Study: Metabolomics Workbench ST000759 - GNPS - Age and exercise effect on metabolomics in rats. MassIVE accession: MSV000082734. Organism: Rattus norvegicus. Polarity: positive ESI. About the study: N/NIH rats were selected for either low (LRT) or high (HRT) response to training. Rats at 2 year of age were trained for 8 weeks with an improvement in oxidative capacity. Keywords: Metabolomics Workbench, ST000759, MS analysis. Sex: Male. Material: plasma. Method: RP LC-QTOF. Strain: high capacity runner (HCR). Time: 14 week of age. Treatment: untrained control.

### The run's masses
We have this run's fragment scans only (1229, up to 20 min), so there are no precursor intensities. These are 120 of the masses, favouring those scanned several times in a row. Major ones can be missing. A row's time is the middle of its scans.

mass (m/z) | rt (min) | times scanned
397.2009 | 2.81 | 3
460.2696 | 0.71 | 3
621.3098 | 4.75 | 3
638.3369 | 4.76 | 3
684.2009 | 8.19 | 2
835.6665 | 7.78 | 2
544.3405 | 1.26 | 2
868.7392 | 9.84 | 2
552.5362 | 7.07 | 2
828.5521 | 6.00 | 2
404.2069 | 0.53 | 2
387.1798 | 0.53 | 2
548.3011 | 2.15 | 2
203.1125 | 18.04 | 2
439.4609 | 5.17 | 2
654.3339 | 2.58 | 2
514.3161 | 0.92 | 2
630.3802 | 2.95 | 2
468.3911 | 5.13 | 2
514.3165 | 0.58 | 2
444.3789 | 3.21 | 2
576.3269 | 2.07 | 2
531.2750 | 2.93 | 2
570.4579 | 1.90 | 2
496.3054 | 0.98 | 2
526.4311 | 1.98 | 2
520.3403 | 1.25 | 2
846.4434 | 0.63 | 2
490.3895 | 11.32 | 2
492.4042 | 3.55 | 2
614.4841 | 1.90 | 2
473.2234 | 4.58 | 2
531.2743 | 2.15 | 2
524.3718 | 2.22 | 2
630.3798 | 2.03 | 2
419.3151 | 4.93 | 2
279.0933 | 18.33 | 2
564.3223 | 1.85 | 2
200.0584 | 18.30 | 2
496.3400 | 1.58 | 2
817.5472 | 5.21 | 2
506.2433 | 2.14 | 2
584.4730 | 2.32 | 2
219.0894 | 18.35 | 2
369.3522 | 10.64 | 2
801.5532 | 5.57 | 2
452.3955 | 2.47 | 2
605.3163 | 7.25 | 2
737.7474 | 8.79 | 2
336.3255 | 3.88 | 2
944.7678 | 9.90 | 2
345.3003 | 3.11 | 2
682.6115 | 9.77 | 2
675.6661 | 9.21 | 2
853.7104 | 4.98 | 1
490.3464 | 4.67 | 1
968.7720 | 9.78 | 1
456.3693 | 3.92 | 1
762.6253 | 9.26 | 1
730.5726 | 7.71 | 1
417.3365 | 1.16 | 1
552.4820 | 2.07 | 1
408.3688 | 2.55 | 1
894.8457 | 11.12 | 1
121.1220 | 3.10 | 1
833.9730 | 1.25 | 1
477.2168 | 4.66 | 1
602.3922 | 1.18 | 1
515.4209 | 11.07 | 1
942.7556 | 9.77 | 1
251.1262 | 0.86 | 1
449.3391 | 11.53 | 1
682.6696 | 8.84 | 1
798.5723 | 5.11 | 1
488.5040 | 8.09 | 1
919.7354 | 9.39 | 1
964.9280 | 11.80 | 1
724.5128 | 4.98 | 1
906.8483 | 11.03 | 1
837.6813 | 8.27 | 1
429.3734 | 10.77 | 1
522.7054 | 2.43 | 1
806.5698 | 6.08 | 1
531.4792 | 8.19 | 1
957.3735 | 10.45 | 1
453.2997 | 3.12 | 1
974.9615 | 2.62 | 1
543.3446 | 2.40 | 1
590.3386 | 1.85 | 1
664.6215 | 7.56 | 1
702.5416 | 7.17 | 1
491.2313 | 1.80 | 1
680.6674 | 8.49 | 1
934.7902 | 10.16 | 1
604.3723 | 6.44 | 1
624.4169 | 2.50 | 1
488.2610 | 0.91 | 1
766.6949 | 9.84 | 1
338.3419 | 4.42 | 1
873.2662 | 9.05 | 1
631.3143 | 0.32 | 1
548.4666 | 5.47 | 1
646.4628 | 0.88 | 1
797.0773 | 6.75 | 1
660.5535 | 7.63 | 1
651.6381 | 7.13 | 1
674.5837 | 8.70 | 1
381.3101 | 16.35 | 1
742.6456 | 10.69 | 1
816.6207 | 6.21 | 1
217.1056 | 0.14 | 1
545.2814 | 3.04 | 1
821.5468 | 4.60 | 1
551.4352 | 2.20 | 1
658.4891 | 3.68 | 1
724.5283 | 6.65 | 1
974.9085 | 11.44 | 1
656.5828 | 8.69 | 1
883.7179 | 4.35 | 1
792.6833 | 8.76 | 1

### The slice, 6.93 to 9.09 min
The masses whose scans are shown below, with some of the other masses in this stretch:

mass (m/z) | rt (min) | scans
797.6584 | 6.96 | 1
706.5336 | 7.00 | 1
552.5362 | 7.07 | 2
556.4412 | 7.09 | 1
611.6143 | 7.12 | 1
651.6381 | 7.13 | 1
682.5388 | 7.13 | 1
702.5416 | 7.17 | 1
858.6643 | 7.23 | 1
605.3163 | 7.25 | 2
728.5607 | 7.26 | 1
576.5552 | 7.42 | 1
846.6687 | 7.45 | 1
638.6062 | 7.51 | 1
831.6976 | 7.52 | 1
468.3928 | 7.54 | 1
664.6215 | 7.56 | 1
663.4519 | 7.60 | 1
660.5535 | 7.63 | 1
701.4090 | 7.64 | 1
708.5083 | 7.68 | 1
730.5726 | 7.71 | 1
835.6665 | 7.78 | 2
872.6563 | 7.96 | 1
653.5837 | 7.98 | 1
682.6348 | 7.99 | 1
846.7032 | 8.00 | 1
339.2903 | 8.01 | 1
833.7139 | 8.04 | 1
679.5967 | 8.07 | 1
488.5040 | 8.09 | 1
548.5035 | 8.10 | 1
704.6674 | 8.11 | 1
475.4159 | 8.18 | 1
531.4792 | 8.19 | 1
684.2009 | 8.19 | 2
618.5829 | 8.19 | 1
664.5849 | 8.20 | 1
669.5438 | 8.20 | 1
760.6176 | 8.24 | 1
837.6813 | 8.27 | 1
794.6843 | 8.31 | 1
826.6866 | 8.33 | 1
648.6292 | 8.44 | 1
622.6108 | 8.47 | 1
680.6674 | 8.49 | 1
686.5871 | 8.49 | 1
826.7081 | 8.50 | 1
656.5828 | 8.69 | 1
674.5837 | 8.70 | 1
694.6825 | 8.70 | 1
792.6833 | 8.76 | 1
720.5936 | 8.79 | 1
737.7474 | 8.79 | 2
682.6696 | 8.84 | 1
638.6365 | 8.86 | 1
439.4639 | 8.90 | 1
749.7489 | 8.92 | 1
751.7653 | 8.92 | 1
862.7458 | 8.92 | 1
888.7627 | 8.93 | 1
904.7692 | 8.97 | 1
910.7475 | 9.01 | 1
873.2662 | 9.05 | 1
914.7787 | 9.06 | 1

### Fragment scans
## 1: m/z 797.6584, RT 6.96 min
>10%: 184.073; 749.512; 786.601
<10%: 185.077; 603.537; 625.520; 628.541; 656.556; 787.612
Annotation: Composition C46H90N2O6P+; not identified further.

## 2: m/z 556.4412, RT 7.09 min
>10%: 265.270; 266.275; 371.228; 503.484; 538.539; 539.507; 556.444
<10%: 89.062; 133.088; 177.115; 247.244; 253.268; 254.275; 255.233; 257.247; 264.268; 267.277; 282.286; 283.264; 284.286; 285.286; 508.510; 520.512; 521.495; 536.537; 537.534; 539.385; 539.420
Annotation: Tentative composition C28H62NO9+. The call may need more than this one scan.

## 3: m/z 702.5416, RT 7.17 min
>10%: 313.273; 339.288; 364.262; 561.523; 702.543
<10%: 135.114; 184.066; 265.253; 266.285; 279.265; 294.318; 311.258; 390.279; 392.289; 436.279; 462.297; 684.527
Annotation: Losses from the precursor: C2H8NO4P to 561.523. Assigned product ions: 561.523 C37H69O3+, 390.279 C20H41NO4P+, 364.262 C18H39NO4P+, 313.273 C19H37O3+. Composition C39H77NO7P+; not identified further. Estimated probability 1.00.

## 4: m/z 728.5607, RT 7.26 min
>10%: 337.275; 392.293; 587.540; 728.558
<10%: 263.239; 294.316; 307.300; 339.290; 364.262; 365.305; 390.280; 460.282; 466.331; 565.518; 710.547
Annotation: Losses from the precursor: C2H8NO4P to 587.540. Fragment formulas: 392.293 C20H43NO4P+, 337.275 C21H37O3+. A weak lead: PE O-36:3, C41H78NO7P, [M+H]+. Estimated probability 0.52.

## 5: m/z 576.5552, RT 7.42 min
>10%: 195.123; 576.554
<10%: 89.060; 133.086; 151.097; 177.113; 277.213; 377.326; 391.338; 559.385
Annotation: Assigned ions: 377.326 C21H45O5+, 195.123 C8H19O5+. Ion C34H74NO5+, likely [M+NH4]+ of C34H70O5; structure open. Estimated probability 0.84.
Structure candidates for C34H70O5 [M+NH4]+, most likely first: CCCCCCCCCCCCCCCCCCCCCCCCCCOCCOCCOCCOCCO (in silico) (17%) | CCCCCCCCCCCCCOCCOCCOCCOCCOCCCCCCCCCCCCC (7%) | other (76%)

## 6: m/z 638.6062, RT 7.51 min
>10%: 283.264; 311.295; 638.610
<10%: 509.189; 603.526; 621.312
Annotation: Tentative composition C40H80NO4+. Estimated probability 0.62.

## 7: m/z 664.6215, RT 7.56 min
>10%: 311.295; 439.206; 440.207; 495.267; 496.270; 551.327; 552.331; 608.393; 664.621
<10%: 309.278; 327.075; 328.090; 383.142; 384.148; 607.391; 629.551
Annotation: Tentative composition C42H82NO4+.

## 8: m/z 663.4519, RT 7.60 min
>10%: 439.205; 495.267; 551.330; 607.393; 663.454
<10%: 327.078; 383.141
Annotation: The precursor loses C4H8 (butene) to 607.393. [M+H]+, C42H63O4P, CC(C)(C)c1ccc(OP(=O)(Oc2ccc(C(C)(C)C)cc2C(C)(C)C)Oc2ccc(C(C)(C)C)cc2C(C)(C)C)c(C(C)(C)C)c1, Tris(2,4-di-tert-butylphenyl)phosphate [level 2]

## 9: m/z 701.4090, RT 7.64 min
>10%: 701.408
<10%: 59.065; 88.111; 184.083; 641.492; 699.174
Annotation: Appears at about the same time as scan 8, and the two masses fit one molecule, C42H63O4P, as [M+H]+ there and [M+K]+ here. That would make the ion C42H63KO4P+.

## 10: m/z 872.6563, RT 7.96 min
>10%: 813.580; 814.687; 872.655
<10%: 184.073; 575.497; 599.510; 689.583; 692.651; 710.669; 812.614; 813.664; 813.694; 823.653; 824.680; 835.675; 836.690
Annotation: Composition C50H92NNaO7P+; not identified further.

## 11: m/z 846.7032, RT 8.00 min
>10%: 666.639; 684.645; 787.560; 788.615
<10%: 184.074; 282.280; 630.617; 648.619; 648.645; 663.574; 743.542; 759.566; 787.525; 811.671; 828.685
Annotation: Fragment formulas: 666.639 C42H84NO4+, 282.280 C18H36NO+. Ion C48H96NO10+, likely [M+H]+ of C48H95NO10; structure open. Estimated probability 0.97.

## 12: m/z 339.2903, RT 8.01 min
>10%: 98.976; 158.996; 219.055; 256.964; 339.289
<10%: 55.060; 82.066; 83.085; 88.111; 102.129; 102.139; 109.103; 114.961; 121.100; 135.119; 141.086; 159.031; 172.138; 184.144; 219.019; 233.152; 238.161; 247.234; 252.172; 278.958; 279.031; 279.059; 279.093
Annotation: Composition C21H39O3+; not identified further. May be an in-source fragment.

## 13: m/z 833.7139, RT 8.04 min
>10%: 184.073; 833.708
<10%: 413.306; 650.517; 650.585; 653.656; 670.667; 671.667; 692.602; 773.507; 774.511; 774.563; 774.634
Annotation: Ion C47H98N2O7P+, likely [M+H]+ of C47H97N2O7P; structure open. Estimated probability 0.88.

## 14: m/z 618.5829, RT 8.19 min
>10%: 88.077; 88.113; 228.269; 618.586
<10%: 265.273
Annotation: Tentative formulas, best first: C40H76NO3+, score 0.71. The first would be C40H75NO3 as [M+H]+. Under C40H76NO3+: peaks explained: 228.269 C15H34N+, 88.113 C5H14N+. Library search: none.

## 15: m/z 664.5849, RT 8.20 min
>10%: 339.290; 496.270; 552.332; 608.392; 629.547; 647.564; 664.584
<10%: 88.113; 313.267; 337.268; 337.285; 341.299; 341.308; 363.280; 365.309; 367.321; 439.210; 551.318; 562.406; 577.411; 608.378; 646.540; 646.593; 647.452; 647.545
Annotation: Losses from the precursor: H2O + NH3 to 629.547. Tentative composition C41H78NO5+. A better scan would help confirm this.

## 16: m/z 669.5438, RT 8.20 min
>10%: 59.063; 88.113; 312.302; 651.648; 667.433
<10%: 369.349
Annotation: Composition C41H74NaO5+; not identified further. This ion alone may not settle the call.

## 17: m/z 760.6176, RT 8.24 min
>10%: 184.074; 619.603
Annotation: Assigned product ions: 619.603 C41H79O3+, 184.074 C5H15NO4P+. Composition C43H87NO7P+; not identified further. Estimated probability 0.96.

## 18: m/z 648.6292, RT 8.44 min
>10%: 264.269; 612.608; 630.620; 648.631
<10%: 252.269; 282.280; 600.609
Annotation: Assigned ions: 630.620 C42H80NO2+, 612.608 C42H78NO+, 264.269 C18H34N+. Lipid: Cer 18:1;O2/24:1 (C42H81NO3, [M+H]+).

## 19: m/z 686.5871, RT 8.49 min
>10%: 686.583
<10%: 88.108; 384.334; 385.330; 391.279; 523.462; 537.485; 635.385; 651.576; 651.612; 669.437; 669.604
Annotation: Elutes with scan 18, and together they fit one molecule, C42H81NO3, as [M+H]+ there and [M+K]+ here. So this ion is probably C42H81KNO3+.

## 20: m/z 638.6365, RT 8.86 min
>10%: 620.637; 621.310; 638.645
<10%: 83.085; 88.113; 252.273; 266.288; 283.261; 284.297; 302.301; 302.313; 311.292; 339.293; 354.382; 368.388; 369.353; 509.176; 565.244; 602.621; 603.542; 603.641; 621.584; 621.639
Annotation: Tentative composition C41H82NO3+. The selected precursor is its M+2 isotope peak.

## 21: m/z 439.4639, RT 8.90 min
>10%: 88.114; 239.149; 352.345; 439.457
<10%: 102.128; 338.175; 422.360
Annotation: Tentative composition C28H59N2O+. A better scan would help confirm this.

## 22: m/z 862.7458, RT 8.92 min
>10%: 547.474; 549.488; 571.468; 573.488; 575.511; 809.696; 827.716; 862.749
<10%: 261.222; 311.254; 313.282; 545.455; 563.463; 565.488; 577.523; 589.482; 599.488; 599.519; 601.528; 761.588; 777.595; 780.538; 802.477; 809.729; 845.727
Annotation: Fragment formulas: 827.716 C53H95O6+, 573.488 C37H65O4+. Ion C53H100NO7+, likely [M+NH4]+ of C53H96O7; structure open. Estimated probability 0.89.

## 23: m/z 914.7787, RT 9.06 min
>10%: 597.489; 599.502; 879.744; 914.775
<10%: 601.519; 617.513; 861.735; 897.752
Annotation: Losses from the precursor: H2O + NH3 to 879.744. No formula scored well. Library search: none. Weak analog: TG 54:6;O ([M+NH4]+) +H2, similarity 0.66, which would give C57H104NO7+.

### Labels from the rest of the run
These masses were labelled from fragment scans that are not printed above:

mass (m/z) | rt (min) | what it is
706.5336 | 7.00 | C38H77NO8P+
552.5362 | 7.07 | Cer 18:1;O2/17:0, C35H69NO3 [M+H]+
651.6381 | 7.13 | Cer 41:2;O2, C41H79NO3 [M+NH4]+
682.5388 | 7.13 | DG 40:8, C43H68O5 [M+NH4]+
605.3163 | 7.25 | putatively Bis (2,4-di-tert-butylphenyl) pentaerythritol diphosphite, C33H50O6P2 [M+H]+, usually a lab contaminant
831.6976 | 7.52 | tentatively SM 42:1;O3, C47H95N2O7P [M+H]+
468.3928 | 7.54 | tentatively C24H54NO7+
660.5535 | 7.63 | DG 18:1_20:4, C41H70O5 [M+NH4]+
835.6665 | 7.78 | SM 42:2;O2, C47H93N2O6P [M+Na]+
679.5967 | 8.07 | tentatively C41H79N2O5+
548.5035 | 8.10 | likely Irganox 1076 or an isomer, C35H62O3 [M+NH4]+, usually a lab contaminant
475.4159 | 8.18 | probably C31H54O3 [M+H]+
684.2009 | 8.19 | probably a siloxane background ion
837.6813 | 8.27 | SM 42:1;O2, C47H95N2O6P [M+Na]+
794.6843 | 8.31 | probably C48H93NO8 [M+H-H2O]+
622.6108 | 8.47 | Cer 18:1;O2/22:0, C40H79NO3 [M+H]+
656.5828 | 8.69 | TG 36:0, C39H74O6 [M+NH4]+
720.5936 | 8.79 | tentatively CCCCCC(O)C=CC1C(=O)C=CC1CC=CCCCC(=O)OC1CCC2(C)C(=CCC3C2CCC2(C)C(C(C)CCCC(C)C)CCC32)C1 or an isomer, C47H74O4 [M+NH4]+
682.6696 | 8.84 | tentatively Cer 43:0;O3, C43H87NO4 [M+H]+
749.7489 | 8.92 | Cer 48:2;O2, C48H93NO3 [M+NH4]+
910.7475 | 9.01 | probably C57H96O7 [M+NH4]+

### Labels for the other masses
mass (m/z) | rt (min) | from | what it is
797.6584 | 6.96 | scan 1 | probably C46H90N2O6P+
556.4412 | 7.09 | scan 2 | tentatively C28H62NO9+
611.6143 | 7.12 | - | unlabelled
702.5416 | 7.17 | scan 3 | C39H77NO7P+
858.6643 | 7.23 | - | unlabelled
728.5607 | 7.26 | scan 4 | tentatively PE O-36:3, C41H78NO7P [M+H]+
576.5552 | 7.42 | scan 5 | probably C34H70O5 [M+NH4]+
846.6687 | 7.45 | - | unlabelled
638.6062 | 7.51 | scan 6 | tentatively C40H80NO4+
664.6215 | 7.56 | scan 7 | tentatively C42H82NO4+
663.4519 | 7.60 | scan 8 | putatively Tris(2,4-di-tert-butylphenyl)phosphate, C42H63O4P [M+H]+, usually a lab contaminant
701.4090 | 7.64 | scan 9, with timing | probably [M+K]+ of the molecule that gives 663.4519 (putatively Tris(2,4-di-tert-butylphenyl)phosphate), usually a lab contaminant
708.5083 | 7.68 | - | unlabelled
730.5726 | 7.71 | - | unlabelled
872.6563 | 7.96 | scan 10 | probably C50H92NNaO7P+
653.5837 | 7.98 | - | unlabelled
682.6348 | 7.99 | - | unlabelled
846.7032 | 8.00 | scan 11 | probably C48H95NO10 [M+H]+
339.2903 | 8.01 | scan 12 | probably C21H39O3+
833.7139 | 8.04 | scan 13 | probably C47H97N2O7P [M+H]+
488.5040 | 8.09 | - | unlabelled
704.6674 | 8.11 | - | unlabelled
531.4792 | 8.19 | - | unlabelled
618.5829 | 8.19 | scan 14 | unlabelled
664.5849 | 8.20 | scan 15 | tentatively C41H78NO5+
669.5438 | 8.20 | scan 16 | probably C41H74NaO5+
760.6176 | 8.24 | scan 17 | C43H87NO7P+
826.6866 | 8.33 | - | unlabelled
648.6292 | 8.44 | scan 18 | Cer 18:1;O2/24:1, C42H81NO3 [M+H]+
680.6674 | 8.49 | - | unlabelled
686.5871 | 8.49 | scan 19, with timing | probably [M+K]+ of the molecule that gives 648.6292 (Cer 18:1;O2/24:1)
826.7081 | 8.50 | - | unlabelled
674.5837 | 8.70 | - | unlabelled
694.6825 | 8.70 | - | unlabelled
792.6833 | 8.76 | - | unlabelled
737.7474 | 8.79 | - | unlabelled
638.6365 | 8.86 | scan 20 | perhaps an isotope peak of C41H82NO3+
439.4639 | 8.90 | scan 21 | tentatively C28H59N2O+
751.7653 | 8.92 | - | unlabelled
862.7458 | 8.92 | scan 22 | probably C53H96O7 [M+NH4]+
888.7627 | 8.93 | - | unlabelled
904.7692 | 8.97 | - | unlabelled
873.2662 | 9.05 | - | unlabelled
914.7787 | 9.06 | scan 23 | unlabelled

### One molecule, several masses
- At 7.60 min, 2 masses probably come from one molecule, putatively Tris(2,4-di-tert-butylphenyl)phosphate (C42H63O4P), usually a lab contaminant: 663.4519 [M+H]+ and 701.4090 [M+K]+.
- At 8.44 min, 2 masses probably come from one molecule, Cer 18:1;O2/24:1 (C42H81NO3): 648.6292 [M+H]+ and 686.5871 [M+K]+.